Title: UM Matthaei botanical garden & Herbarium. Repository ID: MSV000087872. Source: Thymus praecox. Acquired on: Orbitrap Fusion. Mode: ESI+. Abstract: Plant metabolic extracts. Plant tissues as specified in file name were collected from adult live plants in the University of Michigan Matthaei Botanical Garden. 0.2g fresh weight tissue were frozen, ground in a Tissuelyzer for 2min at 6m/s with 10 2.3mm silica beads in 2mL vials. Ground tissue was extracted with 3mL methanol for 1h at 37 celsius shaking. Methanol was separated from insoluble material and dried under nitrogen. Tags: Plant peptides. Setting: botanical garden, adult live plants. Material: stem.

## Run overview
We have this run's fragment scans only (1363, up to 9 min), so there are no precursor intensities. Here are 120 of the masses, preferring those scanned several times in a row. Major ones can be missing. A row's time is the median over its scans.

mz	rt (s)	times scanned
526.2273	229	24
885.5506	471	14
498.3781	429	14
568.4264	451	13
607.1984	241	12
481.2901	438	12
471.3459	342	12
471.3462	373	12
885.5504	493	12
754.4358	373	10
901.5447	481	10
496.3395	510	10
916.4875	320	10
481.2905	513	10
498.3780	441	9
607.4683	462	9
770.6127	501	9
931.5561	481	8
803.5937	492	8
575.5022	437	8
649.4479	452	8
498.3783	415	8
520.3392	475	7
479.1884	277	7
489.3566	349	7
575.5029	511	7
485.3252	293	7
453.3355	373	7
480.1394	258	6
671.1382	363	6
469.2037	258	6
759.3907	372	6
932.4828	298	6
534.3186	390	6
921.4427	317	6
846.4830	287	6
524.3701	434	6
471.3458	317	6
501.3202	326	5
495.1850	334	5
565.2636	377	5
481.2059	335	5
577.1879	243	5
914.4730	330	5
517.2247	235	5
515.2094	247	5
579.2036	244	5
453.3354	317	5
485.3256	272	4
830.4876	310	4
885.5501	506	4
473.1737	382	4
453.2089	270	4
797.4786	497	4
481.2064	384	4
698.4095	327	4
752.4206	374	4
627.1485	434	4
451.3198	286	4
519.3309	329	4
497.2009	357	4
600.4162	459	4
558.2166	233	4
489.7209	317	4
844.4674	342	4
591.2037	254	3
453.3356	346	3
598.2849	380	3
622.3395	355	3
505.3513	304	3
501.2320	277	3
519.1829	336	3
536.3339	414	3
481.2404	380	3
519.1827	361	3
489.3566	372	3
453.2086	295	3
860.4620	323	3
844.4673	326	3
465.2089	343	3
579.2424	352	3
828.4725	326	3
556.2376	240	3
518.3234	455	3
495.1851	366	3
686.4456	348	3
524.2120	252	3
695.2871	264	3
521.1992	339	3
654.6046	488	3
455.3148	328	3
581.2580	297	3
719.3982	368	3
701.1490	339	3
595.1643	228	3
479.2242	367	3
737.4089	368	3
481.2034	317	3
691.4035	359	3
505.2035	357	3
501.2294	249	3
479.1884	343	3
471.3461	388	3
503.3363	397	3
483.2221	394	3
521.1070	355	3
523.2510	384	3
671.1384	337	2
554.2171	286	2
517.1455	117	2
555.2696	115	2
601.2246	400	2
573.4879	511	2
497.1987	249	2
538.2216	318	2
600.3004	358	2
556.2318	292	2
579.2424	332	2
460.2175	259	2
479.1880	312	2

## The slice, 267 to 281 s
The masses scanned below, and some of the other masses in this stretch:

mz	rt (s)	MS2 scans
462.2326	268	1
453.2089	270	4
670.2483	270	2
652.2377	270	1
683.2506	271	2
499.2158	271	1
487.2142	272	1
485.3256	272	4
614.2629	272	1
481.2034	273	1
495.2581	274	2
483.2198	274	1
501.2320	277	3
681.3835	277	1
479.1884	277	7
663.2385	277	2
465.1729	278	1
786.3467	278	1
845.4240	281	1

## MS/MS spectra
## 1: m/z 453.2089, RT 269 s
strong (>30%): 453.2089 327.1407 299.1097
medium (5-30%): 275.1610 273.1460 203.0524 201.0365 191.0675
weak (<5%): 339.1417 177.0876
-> Ion C21H34NaO9+, likely [M+Na]+ of C21H34O9; structure open.
Peaks: 191.0675 C9H12NaO3+; 201.0365 C6H10NaO6+; 203.0524 C6H12NaO6+; 273.1460 C15H22NaO3+; 275.1610 C15H24NaO3+; 299.1097 C12H20NaO7+; 327.1407 C14H24NaO7+; 453.2089 precursor

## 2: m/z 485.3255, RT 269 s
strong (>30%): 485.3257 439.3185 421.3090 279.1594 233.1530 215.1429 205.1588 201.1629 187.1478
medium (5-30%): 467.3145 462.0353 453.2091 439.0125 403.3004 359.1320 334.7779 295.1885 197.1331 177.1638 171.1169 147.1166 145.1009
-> The ion is C30H45O5+. Class: Prenol lipids.
Peaks: 145.1009 C11H13+; 147.1166 C11H15+; 171.1169 C13H15+; 177.1638 C13H21+; 187.1478 C14H19+; 197.1331 C15H17+; 201.1629 C15H21+; 205.1588 C14H21O+; 215.1429 C15H19O+; 233.1530 C15H21O2+; 279.1594 C16H23O4+; 295.1885 C17H27O4+; 403.3004 C29H39O+; 421.3090 C29H41O2+ (CH2O2 + H2O lost); 439.3185 C29H43O3+ (CH2O2 lost); 467.3145 C30H43O4+ (H2O lost); 485.3257 precursor

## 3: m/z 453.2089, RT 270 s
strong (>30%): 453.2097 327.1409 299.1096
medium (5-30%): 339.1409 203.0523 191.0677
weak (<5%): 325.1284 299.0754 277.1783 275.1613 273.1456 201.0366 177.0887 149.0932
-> Ion C21H34NaO9+, likely [M+Na]+ of C21H34O9; structure open.
Peaks: 177.0887 C9H14NaO2+; 191.0677 C9H12NaO3+; 201.0366 C6H10NaO6+; 203.0523 C6H12NaO6+; 273.1456 C15H22NaO3+; 275.1613 C15H24NaO3+; 299.1096 C12H20NaO7+; 327.1409 C14H24NaO7+; 339.1409 C15H24NaO7+; 453.2097 precursor

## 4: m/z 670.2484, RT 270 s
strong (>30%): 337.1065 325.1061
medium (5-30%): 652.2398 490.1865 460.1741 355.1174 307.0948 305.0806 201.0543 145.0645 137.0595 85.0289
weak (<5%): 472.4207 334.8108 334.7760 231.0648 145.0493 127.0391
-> Ion C34H40NO13+, likely [M+H]+ of C34H39NO13; structure open. Class: 2-arylbenzofuran flavonoids.
Peaks: 85.0289 C4H5O2+; 137.0595 C8H9O2+; 145.0645 C10H9O+; 201.0543 C12H9O3+; 305.0806 C19H13O4+; 307.0948 C19H15O4+; 325.1061 C19H17O5+; 337.1065 C20H17O5+; 355.1174 C20H19O6+; 460.1741 C27H26NO6+; 490.1865 C28H28NO7+; 652.2398 C34H38NO12+ (H2O lost)

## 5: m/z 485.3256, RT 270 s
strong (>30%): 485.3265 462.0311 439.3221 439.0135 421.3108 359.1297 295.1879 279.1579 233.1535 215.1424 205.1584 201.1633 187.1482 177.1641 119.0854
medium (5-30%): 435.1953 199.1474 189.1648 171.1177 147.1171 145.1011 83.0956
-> The ion is C30H45O5+. Class: Prenol lipids.
Peaks: 119.0854 C9H11+; 145.1011 C11H13+; 147.1171 C11H15+; 177.1641 C13H21+; 187.1482 C14H19+; 199.1474 C15H19+; 201.1633 C15H21+; 205.1584 C14H21O+; 215.1424 C15H19O+; 233.1535 C15H21O2+; 279.1579 C16H23O4+; 421.3108 C29H41O2+ (CH2O2 + H2O lost); 439.3221 C29H43O3+ (CH2O2 lost); 485.3265 precursor

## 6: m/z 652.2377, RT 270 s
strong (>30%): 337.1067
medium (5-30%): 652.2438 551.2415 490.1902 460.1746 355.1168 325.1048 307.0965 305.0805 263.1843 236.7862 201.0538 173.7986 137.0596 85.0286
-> Appears at about the same time as scan 4, and the two masses fit one molecule, C34H39NO13, as [M+H]+ there and [M+H-H2O]+ here. That would make the ion C34H38NO12+.
Peaks: 85.0286 C4H5O2+; 137.0596 C8H9O2+; 201.0538 C12H9O3+; 263.1843 C13H27O5+; 305.0805 C19H13O4+; 307.0965 C19H15O4+; 337.1067 C20H17O5+; 355.1168 C20H19O6+; 460.1746 C27H26NO6+; 652.2438 precursor

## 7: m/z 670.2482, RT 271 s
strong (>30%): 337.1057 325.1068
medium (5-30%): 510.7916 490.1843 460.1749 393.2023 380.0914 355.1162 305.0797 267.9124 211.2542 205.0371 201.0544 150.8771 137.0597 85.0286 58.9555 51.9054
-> Ion C34H40NO13+, likely [M+H]+ of C34H39NO13; structure open. Class: 2-arylbenzofuran flavonoids.
Peaks: 85.0286 C4H5O2+; 137.0597 C8H9O2+; 201.0544 C12H9O3+; 305.0797 C19H13O4+; 325.1068 C19H17O5+; 337.1057 C20H17O5+; 355.1162 C20H19O6+; 460.1749 C27H26NO6+; 490.1843 C28H28NO7+

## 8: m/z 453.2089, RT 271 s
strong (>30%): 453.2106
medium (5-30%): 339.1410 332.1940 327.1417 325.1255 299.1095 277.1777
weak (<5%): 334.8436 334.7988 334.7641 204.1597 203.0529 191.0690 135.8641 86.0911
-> Ion C21H34NaO9+, likely [M+Na]+ of C21H34O9; structure open. A better scan would help confirm this.
Peaks: 191.0690 C11H11O3+; 203.0529 C6H12NaO6+; 277.1777 C15H26NaO3+; 299.1095 C12H20NaO7+; 325.1255 C14H22NaO7+; 332.1940 C18H29NaO4+•; 339.1410 C15H24NaO7+; 453.2106 precursor

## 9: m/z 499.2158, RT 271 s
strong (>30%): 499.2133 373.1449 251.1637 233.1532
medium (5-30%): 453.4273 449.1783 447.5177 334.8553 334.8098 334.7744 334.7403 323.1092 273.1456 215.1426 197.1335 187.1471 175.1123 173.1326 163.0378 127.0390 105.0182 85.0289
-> Ion C25H31N4O7+, likely [M+H]+ of C25H30N4O7; structure open. A better scan would help confirm this.
Peaks: 85.0289 C4H5O2+; 105.0182 C3H5O4+; 127.0390 C6H7O3+; 163.0378 C9H7O3+; 173.1326 C13H17+; 175.1123 C12H15O+; 187.1471 C14H19+; 215.1426 C15H19O+; 233.1532 C15H21O2+; 251.1637 C15H23O3+; 323.1092 C14H17N3O6+•; 499.2133 precursor

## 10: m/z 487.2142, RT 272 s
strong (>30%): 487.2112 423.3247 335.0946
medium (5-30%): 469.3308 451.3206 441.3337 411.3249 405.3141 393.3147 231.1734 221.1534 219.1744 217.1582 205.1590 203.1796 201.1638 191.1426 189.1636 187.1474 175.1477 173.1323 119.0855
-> Ion formula probably C21H36NaO11+. This ion alone may not settle the call.
Peaks: 119.0855 C9H11+; 173.1323 C13H17+; 175.1477 C13H19+; 187.1474 C14H19+; 189.1636 C14H21+; 191.1426 C13H19O+; 201.1638 C15H21+; 203.1796 C15H23+; 205.1590 C14H21O+; 217.1582 C15H21O+; 219.1744 C15H23O+; 221.1534 C14H21O2+; 231.1734 C16H23O+; 335.0946 C11H20NaO10+; 487.2112 precursor

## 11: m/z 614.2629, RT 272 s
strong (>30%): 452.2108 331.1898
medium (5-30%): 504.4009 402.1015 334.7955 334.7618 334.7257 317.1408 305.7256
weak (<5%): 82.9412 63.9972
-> Ion formula probably C25H44NO16+. A better scan would help confirm this.
Peaks: 331.1898 C20H27O4+; 452.2108 C19H34NO11+

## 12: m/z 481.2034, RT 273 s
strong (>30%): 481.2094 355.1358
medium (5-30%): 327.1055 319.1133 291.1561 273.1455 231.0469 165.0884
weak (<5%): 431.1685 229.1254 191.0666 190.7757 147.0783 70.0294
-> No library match. Tentative formulas, best first: C22H34NaO10+, score 0.18.

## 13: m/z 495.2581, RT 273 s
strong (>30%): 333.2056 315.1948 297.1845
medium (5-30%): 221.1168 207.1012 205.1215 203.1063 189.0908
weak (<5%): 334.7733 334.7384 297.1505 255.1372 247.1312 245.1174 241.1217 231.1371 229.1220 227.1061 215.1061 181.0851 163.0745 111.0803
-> The ion is C26H39O9+.
Peaks: 189.0908 C12H13O2+; 203.1063 C13H15O2+; 205.1215 C13H17O2+; 207.1012 C12H15O3+; 221.1168 C13H17O3+; 227.1061 C15H15O2+; 297.1845 C20H25O2+; 315.1948 C20H27O3+; 333.2056 C20H29O4+

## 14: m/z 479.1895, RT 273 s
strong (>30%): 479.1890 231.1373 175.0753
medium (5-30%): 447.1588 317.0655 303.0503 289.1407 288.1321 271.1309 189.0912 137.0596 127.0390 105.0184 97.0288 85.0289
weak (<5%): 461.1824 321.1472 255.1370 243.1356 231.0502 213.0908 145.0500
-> The ion is C24H31O10+.
Peaks: 85.0289 C4H5O2+; 97.0288 C5H5O2+; 105.0184 C3H5O4+; 127.0390 C6H7O3+; 137.0596 C8H9O2+; 145.0500 C6H9O4+; 175.0753 C11H11O2+; 189.0912 C12H13O2+; 213.0908 C14H13O2+; 231.0502 C9H11O7+; 231.1373 C15H19O2+; 255.1370 C17H19O2+; 303.0503 C15H11O7+; 317.0655 C16H13O7+; 321.1472 C21H21O3+; 461.1824 C24H29O9+ (H2O lost); 479.1890 precursor

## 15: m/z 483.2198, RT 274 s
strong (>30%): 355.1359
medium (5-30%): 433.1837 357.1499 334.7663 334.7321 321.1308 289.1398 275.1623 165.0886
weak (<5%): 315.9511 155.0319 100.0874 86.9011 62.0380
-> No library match. Tentative formulas, best first: C22H36NaO10+, score 0.55. Top candidate: [M+Na]+ of C22H36O10. Under C22H36NaO10+: peaks explained: 357.1499 C15H26NaO8+, 355.1359 C15H24NaO8+, 321.1308 C15H22NaO6+, 289.1398 C15H22NaO4+, 165.0886 C8H14NaO2+.

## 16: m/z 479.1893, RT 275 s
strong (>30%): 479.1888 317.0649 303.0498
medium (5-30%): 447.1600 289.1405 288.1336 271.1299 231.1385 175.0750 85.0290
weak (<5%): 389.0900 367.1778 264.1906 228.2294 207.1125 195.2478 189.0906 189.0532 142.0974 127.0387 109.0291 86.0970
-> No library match. Formula: undetermined. Fragments with one fitting formula: 127.0387 C6H7O3+, 86.0970 C5H12N+, 85.0290 C4H5O2+.

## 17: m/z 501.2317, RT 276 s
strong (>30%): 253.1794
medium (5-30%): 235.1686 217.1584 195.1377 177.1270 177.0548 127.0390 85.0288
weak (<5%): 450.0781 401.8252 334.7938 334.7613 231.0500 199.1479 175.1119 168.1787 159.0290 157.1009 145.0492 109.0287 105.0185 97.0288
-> The ion is C24H37O11+.
Peaks: 85.0288 C4H5O2+; 105.0185 C3H5O4+; 127.0390 C6H7O3+; 175.1119 C12H15O+; 177.0548 C10H9O3+; 177.1270 C12H17O+; 195.1377 C12H19O2+; 217.1584 C15H21O+; 235.1686 C15H23O2+; 253.1794 C15H25O3+

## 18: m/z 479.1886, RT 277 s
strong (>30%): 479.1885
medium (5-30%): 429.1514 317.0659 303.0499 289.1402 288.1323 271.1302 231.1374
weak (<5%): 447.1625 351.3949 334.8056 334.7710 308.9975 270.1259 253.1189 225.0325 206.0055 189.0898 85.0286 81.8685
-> Ion C22H32NaO10+, likely [M+Na]+ of C22H32O10; structure open.
Peaks: 85.0286 C4H5O2+; 189.0898 C12H13O2+; 231.1374 C15H19O2+; 253.1189 C15H18NaO2+; 271.1302 C15H20NaO3+; 288.1323 C15H21NaO4+•; 289.1402 C15H22NaO4+; 447.1625 C21H28NaO9+ (CH4O lost); 479.1885 precursor

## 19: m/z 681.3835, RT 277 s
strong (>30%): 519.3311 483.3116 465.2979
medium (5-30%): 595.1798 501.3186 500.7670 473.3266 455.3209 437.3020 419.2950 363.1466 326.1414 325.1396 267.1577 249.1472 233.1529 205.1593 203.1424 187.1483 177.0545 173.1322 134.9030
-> [M+H]+ of C36H56O12; a weak lead is CC1(C)CCC2(C(=O)OC3OC(CO)C(O)C(O)C3O)CCC3(C)C(=CC(=O)C4C5(C)CC(O)C(O)C(C)(CO)C5CCC43C)C2C1O or something close to it.
Possible structures for C36H56O12 [M+H]+ (probability): CC1(C)CCC2(C(=O)OC3OC(CO)C(O)C(O)C3O)CCC3(C)C(=CC(=O)C4C5(C)CC(O)C(O)C(C)(CO)C5CCC43C)C2C1O 28%; Suavissimoside R1, CC1CCC2(C(=O)OC3OC(CO)C(O)C(O)C3O)CCC3(C)C(=CCC4C5(C)CC(O)C(O)C(C)(C(=O)O)C5CCC43C)C2C1(C)O 4%; other 68%
Peaks: 173.1322 C13H17+; 177.0545 C10H9O3+; 187.1483 C14H19+; 203.1424 C14H19O+; 205.1593 C14H21O+; 233.1529 C15H21O2+; 249.1472 C15H21O3+; 267.1577 C15H23O4+; 455.3209 C22H47O9+; 473.3266 C29H45O5+; 483.3116 C30H43O5+; 501.3186 C30H45O6+; 519.3311 C30H47O7+

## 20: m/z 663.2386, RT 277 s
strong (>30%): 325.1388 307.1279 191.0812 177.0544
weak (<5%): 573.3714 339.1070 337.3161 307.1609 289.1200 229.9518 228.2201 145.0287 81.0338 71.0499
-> The ion is C31H39N2O14+.
Peaks: 177.0544 C10H9O3+; 191.0812 C10H11N2O2+; 307.1279 C15H19N2O5+; 325.1388 C15H21N2O6+

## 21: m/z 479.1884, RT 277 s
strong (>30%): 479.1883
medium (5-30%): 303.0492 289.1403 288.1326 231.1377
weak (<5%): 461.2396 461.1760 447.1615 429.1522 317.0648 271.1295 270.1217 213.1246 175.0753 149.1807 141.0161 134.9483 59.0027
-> Ion C22H32NaO10+, likely [M+Na]+ of C22H32O10; structure open.
Peaks: 175.0753 C11H11O2+; 231.1377 C15H19O2+; 271.1295 C15H20NaO3+; 288.1326 C15H21NaO4+•; 289.1403 C15H22NaO4+; 447.1615 C21H28NaO9+ (CH4O lost); 461.1760 C22H30NaO9+ (H2O lost); 479.1883 precursor

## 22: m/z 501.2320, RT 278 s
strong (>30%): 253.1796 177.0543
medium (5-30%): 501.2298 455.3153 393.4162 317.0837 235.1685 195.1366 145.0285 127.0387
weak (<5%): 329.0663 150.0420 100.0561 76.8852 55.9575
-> Ion formula probably C24H37O11+. A better scan would help confirm this.
Peaks: 127.0387 C6H7O3+; 145.0285 C9H5O2+; 177.0543 C10H9O3+; 235.1685 C15H23O2+; 253.1796 C15H25O3+; 501.2298 precursor

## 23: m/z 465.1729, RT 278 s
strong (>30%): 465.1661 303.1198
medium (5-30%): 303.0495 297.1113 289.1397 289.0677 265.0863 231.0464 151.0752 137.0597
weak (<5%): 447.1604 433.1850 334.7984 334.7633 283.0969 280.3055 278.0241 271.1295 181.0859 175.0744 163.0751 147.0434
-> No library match. Tentative formulas, best first: C22H24F3N4O4+, score 0.23. Neutral losses: C6H10O5 to 303.1198.

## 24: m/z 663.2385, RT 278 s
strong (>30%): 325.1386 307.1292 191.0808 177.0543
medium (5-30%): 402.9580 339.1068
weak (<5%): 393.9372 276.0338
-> Ion C31H39N2O14+, likely [M+H]+ of C31H38N2O14; structure open.
Peaks: 177.0543 C10H9O3+; 191.0808 C10H11N2O2+; 276.0338 C9H10NO9+; 307.1292 C15H19N2O5+; 325.1386 C15H21N2O6+; 339.1068 C16H19O8+

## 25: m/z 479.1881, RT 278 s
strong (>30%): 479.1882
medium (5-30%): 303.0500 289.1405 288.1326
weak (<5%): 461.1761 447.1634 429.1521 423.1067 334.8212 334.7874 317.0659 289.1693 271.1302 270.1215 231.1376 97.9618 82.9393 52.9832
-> Ion C22H32NaO10+, likely [M+Na]+ of C22H32O10; structure open.
Peaks: 231.1376 C15H19O2+; 271.1302 C15H20NaO3+; 288.1326 C15H21NaO4+•; 289.1405 C15H22NaO4+; 447.1634 C21H28NaO9+ (CH4O lost); 461.1761 C22H30NaO9+ (H2O lost); 479.1882 precursor

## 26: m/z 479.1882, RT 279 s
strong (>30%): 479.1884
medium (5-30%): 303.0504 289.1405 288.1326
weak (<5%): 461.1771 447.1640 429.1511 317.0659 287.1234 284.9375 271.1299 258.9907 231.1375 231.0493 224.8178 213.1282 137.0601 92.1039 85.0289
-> Ion C22H32NaO10+, likely [M+Na]+ of C22H32O10; structure open.
Peaks: 137.0601 C8H9O2+; 213.1282 C15H17O+; 231.1375 C15H19O2+; 271.1299 C15H20NaO3+; 288.1326 C15H21NaO4+•; 289.1405 C15H22NaO4+; 447.1640 C21H28NaO9+ (CH4O lost); 461.1771 C22H30NaO9+ (H2O lost); 479.1884 precursor

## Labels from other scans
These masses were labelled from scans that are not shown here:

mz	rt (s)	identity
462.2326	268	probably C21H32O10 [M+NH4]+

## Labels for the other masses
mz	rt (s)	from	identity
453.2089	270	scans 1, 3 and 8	probably C21H34O9 [M+Na]+
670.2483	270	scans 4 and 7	probably C34H39NO13 [M+H]+
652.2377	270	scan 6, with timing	probably [M+H-H2O]+ of the molecule that gives 670.2483 (C34H39NO13)
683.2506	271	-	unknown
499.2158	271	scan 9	probably C25H30N4O7 [M+H]+
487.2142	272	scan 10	tentatively C21H36NaO11+
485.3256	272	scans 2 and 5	C30H45O5+
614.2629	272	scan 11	tentatively C25H44NO16+
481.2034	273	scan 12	unknown
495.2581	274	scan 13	C26H39O9+
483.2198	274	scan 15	unknown
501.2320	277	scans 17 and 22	C24H37O11+
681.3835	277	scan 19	tentatively CC1(C)CCC2(C(=O)OC3OC(CO)C(O)C(O)C3O)CCC3(C)C(=CC(=O)C4C5(C)CC(O)C(O)C(C)(CO)C5CCC43C)C2C1O or an isomer, C36H56O12 [M+H]+
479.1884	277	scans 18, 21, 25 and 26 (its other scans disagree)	probably C22H32O10 [M+Na]+
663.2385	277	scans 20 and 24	probably C31H38N2O14 [M+H]+
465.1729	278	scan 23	unknown
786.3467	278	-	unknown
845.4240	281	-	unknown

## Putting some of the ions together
- At 270 s, 2 masses probably come from one molecule, C34H39NO13: 670.2483 [M+H]+ and 652.2377 [M+H-H2O]+.